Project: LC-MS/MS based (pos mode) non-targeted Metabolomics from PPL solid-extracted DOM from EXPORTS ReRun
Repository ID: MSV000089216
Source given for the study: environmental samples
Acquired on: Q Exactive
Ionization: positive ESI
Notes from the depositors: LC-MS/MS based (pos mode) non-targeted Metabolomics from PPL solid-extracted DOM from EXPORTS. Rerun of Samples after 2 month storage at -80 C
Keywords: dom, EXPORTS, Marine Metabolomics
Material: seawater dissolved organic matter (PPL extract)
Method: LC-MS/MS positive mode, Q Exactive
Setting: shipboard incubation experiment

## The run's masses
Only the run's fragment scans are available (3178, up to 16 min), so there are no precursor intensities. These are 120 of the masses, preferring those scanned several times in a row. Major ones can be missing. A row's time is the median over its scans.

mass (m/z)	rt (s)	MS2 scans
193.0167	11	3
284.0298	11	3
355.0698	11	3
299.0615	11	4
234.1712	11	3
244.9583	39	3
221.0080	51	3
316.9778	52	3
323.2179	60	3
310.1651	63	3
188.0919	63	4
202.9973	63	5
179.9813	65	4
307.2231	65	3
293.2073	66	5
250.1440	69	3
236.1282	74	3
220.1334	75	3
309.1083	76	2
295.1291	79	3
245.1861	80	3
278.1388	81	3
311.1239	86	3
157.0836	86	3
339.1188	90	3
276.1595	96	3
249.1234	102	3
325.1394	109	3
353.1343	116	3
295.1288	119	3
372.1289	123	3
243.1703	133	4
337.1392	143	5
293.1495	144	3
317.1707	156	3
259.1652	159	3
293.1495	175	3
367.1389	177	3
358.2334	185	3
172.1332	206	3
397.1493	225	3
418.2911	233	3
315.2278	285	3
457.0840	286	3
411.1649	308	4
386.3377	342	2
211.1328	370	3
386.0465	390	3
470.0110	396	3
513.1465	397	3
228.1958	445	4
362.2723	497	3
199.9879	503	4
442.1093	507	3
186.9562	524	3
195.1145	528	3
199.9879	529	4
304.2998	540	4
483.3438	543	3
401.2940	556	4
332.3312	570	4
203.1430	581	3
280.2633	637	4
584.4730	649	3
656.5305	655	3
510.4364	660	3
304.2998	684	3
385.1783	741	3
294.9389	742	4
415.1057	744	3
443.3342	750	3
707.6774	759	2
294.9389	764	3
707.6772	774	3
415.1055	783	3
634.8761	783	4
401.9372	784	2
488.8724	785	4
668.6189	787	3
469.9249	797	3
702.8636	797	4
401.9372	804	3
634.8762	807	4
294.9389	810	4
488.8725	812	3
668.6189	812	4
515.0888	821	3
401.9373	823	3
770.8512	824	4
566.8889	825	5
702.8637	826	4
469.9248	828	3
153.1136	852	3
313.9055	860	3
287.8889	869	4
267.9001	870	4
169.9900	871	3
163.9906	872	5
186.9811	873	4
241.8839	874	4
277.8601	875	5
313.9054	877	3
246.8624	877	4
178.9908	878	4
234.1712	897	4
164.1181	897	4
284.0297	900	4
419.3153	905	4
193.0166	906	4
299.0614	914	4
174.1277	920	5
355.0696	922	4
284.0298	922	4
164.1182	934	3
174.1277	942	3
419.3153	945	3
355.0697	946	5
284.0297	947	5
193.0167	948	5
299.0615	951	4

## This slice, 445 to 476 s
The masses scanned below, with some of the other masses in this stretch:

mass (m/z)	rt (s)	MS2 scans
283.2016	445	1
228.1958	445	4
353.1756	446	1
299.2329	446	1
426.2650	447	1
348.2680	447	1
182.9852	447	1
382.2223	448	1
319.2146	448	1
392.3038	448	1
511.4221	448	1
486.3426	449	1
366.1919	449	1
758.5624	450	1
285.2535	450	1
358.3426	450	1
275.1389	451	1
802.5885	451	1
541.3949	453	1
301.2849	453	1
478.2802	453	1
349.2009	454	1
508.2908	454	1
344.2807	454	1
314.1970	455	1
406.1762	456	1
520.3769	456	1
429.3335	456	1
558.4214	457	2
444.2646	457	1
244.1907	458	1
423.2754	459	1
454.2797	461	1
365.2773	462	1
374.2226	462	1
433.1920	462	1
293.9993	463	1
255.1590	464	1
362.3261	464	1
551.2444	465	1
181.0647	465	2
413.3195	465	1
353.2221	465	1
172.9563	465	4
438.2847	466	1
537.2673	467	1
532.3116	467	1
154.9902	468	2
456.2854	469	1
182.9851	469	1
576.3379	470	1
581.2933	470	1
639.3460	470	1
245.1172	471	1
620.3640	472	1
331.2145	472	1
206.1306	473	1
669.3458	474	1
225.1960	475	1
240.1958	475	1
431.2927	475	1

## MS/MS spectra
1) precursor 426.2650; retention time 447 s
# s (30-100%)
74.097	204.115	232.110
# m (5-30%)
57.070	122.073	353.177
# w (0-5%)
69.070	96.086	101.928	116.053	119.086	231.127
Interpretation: Small ions: 74.097 C4H12N+, 57.070 C4H9+.

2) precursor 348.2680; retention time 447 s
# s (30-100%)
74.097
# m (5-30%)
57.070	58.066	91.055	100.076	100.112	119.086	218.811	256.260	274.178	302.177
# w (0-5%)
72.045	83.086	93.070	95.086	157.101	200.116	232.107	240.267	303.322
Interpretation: Small ions: 119.086 C9H11+, 100.112 C6H14N+, 100.076 C5H10NO+, 91.055 C7H7+, 74.097 C4H12N+, 58.066 C3H8N+, 57.070 C4H9+. Ranked ion formulas (unconfirmed): C25H34N+, score 0.32.

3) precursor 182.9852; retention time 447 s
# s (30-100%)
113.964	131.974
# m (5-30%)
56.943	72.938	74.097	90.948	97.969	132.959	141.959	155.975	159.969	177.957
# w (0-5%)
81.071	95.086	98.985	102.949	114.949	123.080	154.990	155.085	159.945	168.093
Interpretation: Likely inorganic or metal-containing ion.

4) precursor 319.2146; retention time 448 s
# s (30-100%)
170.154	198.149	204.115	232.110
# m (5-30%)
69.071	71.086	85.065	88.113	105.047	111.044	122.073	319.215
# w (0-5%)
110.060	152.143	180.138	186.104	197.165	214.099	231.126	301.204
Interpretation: Small ions: 170.154 C10H20NO+, 111.044 C6H7O2+, 88.113 C5H14N+, 85.065 C5H9O+, 71.086 C5H11+, 69.071 C5H9+.

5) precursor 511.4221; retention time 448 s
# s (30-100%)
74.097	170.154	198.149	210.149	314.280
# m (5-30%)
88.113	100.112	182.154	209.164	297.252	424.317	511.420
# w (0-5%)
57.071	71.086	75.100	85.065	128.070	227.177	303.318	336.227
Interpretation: Likely formula C28H54N4O4 ([M+H]+, ion C28H55N4O4+).
Assigned peaks:
511.420 = C28H55N4O4+ precursor
210.149 = C12H20NO2+
198.149 = C11H20NO2+
182.154 = C11H20NO+
170.154 = C10H20NO+
100.112 = C6H14N+
88.113 = C5H14N+
85.065 = C5H9O+
74.097 = C4H12N+
71.086 = C5H11+
57.071 = C4H9+
Structure candidates for C28H54N4O4 [M+H]+, most likely first:
17% CCCCCNC(=O)CCCCC(=O)NCCCCCCNC(=O)CCCCC(=O)NCCCCC (in silico)
83% other

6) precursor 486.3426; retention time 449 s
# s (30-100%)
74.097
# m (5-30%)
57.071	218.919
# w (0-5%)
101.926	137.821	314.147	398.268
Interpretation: Small ions: 74.097 C4H12N+. Ranked ion formulas (unconfirmed): C26H48NO7+, score 0.22.

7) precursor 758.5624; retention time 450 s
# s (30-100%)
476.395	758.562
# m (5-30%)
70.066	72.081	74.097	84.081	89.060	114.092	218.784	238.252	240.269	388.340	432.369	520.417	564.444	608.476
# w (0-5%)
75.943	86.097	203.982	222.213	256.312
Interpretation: Tentative composition C38H80NO13+.
Assigned peaks:
758.562 = C38H80NO13+ precursor
608.476 = C32H66NO9+
476.395 = C26H54NO6+
432.369 = C24H50NO5+
240.269 = C16H34N+
114.092 = C6H12NO+
89.060 = C4H9O2+
86.097 = C5H12N+
84.081 = C5H10N+
74.097 = C4H12N+
72.081 = C4H10N+
70.066 = C4H8N+
Structure candidates for C38H79NO13 [M+H]+, most likely first:
9% CCCCCCCCCCCCN(CCOCCOCCOCCOCCO)CCOCCOCCOCCOCCOCCOCCOCCO (in silico)
5% CCCCCCCCCCCCN(CCOCCOCCOCCOCCOCCO)CCOCCOCCOCCOCCOCCOCCO (in silico)
86% other

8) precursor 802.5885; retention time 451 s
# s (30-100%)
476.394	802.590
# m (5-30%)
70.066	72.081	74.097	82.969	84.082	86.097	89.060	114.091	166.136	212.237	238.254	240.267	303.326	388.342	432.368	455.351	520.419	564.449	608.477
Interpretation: Tentative composition C40H84NO14+.
Assigned peaks:
802.590 = C40H84NO14+ precursor
564.449 = C30H62NO8+
388.342 = C22H46NO4+
238.254 = C16H32N+
212.237 = C14H30N+
114.091 = C6H12NO+
89.060 = C4H9O2+
86.097 = C5H12N+
84.082 = C5H10N+
74.097 = C4H12N+
72.081 = C4H10N+
70.066 = C4H8N+

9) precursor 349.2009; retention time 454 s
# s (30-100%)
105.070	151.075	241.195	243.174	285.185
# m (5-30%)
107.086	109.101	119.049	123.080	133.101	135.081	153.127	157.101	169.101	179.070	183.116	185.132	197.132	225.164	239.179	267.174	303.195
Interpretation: Likely formula C20H28O5 ([M+H]+, ion C20H29O5+).
Assigned peaks:
285.185 = C19H25O2+ loss of CH2O2 + H2O
243.174 = C17H23O+
241.195 = C18H25+
239.179 = C18H23+
225.164 = C17H21+
197.132 = C15H17+
185.132 = C14H17+
183.116 = C14H15+
179.070 = C10H11O3+
169.101 = C13H13+
157.101 = C12H13+
153.127 = C10H17O+
151.075 = C9H11O2+
135.081 = C9H11O+
133.101 = C10H13+
123.080 = C8H11O+
119.049 = C8H7O+
109.101 = C8H13+
107.086 = C8H11+
105.070 = C8H9+

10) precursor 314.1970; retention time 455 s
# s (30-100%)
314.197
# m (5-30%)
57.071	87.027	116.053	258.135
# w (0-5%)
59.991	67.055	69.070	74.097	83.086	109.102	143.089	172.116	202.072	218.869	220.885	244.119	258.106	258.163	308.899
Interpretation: Precursor loses C4H8 to 258.135. Small ions: 109.102 C8H13+, 74.097 C4H12N+, 69.070 C5H9+. Ranked ion formulas (unconfirmed): C17H32NS2+, score 0.31.

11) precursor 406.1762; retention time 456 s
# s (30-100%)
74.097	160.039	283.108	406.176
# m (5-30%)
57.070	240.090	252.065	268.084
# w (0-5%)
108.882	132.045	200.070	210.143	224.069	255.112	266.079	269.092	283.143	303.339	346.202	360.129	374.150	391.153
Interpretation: Likely formula C23H23N3O4 ([M+H]+, ion C23H24N3O4+).
Assigned peaks:
406.176 = C23H24N3O4+ precursor
374.150 = C22H20N3O3+ loss of CH4O
283.108 = C16H15N2O3+
269.092 = C15H13N2O3+
252.065 = C15H10NO3+
200.070 = C12H10NO2+
160.039 = C9H6NO2+
74.097 = C4H12N+
57.070 = C4H9+

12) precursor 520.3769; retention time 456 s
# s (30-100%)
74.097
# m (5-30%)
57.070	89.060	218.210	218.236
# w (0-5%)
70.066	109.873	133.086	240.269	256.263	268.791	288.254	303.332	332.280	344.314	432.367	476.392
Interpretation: Small ions: 89.060 C4H9O2+, 74.097 C4H12N+, 57.070 C4H9+. Ranked ion formulas (unconfirmed): C27H55NO6P+, score 0.42.

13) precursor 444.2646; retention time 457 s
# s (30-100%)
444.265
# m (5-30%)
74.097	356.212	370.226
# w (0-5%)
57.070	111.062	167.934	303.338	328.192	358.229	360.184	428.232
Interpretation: Small ions: 74.097 C4H12N+, 57.070 C4H9+.

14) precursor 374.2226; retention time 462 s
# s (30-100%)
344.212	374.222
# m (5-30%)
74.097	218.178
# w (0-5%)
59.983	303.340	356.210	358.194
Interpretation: Tentative composition C24H28N3O+.
Assigned peaks:
374.222 = C24H28N3O+ precursor
344.212 = C23H26N3+ loss of CH2O
218.178 = C14H22N2+•
74.097 = C4H12N+
Structure candidates for C24H27N3O [M+H]+, most likely first:
8% CCc1cccc(Nc2c(-c3ccncc3)[nH]c3c2C(C=O)CC(C)(C)C3)c1
5% CCc1ccc(Nc2c(-c3ccncc3)[nH]c3c2C(C=O)CC(C)(C)C3)cc1
4% CCc1ccccc1Nc1c(-c2ccncc2)[nH]c2c1C(C=O)CC(C)(C)C2
83% other

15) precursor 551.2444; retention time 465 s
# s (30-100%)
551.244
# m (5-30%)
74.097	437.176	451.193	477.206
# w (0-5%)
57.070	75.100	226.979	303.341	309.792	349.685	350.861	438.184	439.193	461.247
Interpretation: Small ions: 74.097 C4H12N+, 57.070 C4H9+.

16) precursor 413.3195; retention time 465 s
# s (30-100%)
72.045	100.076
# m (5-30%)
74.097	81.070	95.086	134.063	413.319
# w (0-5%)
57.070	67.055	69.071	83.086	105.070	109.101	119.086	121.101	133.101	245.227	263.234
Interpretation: Small ions: 100.076 C5H10NO+, 95.086 C7H11+, 81.070 C6H9+, 74.097 C4H12N+, 72.045 C3H6NO+.

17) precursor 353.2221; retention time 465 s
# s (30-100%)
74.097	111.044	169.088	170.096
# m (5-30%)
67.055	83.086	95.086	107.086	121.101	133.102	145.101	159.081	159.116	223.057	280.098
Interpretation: Small ions: 170.096 C12H12N+, 133.102 C10H13+, 121.101 C9H13+, 111.044 C6H7O2+, 107.086 C8H11+, 83.086 C6H11+, 74.097 C4H12N+, 67.055 C5H7+.

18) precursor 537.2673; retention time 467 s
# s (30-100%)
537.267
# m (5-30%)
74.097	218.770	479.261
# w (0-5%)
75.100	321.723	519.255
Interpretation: Tentative composition C26H42NaO10+. Another ion of the same compound would help confirm this.

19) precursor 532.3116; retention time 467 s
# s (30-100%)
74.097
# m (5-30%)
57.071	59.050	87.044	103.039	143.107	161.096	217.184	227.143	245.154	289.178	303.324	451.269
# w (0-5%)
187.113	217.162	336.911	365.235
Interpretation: Tentative composition C26H46NO10+.
Assigned peaks:
245.154 = C16H21O2+
227.143 = C16H19O+
161.096 = C11H13O+
143.107 = C8H15O2+
103.039 = C4H7O3+
87.044 = C4H7O2+
59.050 = C3H7O+
57.071 = C4H9+

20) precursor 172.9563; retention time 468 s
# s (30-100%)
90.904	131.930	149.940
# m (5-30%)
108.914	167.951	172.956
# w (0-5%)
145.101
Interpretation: Likely inorganic or metal-containing ion.

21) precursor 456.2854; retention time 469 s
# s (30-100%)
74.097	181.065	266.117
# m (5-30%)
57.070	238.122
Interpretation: Small ions: 74.097 C4H12N+, 57.070 C4H9+.

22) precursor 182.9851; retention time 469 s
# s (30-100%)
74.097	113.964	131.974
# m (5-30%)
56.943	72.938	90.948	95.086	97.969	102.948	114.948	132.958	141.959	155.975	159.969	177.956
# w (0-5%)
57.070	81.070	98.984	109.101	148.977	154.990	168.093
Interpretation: Likely inorganic or metal-containing ion.

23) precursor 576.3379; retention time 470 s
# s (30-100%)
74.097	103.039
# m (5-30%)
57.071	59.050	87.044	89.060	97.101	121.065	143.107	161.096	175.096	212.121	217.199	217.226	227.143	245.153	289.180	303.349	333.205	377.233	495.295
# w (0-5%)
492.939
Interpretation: Ion formula C28H50NO11+; adduct and structure open.
Assigned peaks:
227.143 = C16H19O+
161.096 = C11H13O+
143.107 = C8H15O2+
121.065 = C8H9O+
103.039 = C4H7O3+
97.101 = C7H13+
89.060 = C4H9O2+
87.044 = C4H7O2+
59.050 = C3H7O+
57.071 = C4H9+

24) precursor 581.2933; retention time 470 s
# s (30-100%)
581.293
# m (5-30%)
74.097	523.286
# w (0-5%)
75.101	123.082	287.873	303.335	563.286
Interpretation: Ion formula C28H46NaO11+; adduct and structure open. Another ion of the same compound would help confirm this.

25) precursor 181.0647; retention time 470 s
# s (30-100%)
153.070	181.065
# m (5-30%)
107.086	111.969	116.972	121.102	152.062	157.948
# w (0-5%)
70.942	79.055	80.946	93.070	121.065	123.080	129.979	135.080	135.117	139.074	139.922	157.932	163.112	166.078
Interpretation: Tentative composition C13H9O+. This scan alone may not settle the call.
Assigned peaks:
181.065 = C13H9O+ precursor
153.070 = C12H9+ loss of CO
152.062 = C12H8+•
Structure candidates, most likely first:
16% Fluorenone, O=C1c2ccccc2-c2ccccc21 as [M+H]+
3% 4-phenylbenzoic-acid, O=C(O)c1ccc(-c2ccccc2)cc1 as [M+H-H2O]+
81% other

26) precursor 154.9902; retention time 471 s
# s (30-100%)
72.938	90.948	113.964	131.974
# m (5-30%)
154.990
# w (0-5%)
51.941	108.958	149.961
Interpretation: Likely inorganic or metal-containing ion.

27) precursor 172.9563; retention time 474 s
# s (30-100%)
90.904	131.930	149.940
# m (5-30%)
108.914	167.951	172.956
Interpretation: Likely inorganic or metal-containing ion.

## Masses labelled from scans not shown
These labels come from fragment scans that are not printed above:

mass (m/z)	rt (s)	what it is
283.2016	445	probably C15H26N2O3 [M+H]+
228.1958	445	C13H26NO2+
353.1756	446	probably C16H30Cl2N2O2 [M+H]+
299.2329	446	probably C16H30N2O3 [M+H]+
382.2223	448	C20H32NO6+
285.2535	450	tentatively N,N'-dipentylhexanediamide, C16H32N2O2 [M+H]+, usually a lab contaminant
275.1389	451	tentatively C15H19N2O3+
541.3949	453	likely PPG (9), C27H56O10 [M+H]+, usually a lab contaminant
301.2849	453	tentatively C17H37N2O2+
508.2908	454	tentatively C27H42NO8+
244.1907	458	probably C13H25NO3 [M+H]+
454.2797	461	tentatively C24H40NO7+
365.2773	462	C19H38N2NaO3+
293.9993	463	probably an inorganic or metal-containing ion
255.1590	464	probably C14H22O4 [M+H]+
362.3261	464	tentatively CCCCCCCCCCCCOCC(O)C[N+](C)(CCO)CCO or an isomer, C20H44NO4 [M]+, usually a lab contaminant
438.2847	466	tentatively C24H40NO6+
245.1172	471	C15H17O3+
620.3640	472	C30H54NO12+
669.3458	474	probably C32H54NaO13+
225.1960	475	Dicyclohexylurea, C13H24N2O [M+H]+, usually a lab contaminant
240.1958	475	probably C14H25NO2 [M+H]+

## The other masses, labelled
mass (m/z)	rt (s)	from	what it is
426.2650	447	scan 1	no label
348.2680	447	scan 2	no label
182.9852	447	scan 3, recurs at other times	probably an inorganic or metal-containing ion (perhaps background, or a peak's tail)
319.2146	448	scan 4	no label
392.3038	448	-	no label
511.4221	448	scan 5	probably C28H54N4O4 [M+H]+
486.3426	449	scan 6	no label
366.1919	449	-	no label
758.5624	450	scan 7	tentatively C38H80NO13+
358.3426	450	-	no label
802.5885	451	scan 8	tentatively C40H84NO14+
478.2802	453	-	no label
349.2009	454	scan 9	probably C20H28O5 [M+H]+
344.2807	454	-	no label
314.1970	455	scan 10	no label
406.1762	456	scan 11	probably C23H23N3O4 [M+H]+
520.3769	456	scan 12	no label
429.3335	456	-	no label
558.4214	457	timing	probably [M+NH4]+ of the molecule that gives 541.3949 (likely PPG (9)), usually a lab contaminant
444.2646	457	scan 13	no label
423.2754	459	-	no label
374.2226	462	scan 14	tentatively C24H28N3O+
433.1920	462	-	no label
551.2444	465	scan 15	no label
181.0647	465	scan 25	tentatively C13H9O+
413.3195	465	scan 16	no label
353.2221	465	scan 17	no label
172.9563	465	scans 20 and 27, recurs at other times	probably an inorganic or metal-containing ion (perhaps background, or a peak's tail)
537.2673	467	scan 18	tentatively C26H42NaO10+
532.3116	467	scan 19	tentatively C26H46NO10+
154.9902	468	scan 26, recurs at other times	probably an inorganic or metal-containing ion (perhaps background, or a peak's tail)
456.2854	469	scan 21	no label
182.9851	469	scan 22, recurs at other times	probably an inorganic or metal-containing ion (perhaps background, or a peak's tail)
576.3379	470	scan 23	C28H50NO11+
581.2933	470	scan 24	probably C28H46NaO11+
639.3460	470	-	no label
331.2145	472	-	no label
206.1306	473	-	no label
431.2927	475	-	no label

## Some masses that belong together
- At 453 s, 2 masses probably come from one molecule, likely PPG (9) (C27H56O10), usually a lab contaminant: 541.3949 [M+H]+ and 558.4214 [M+NH4]+.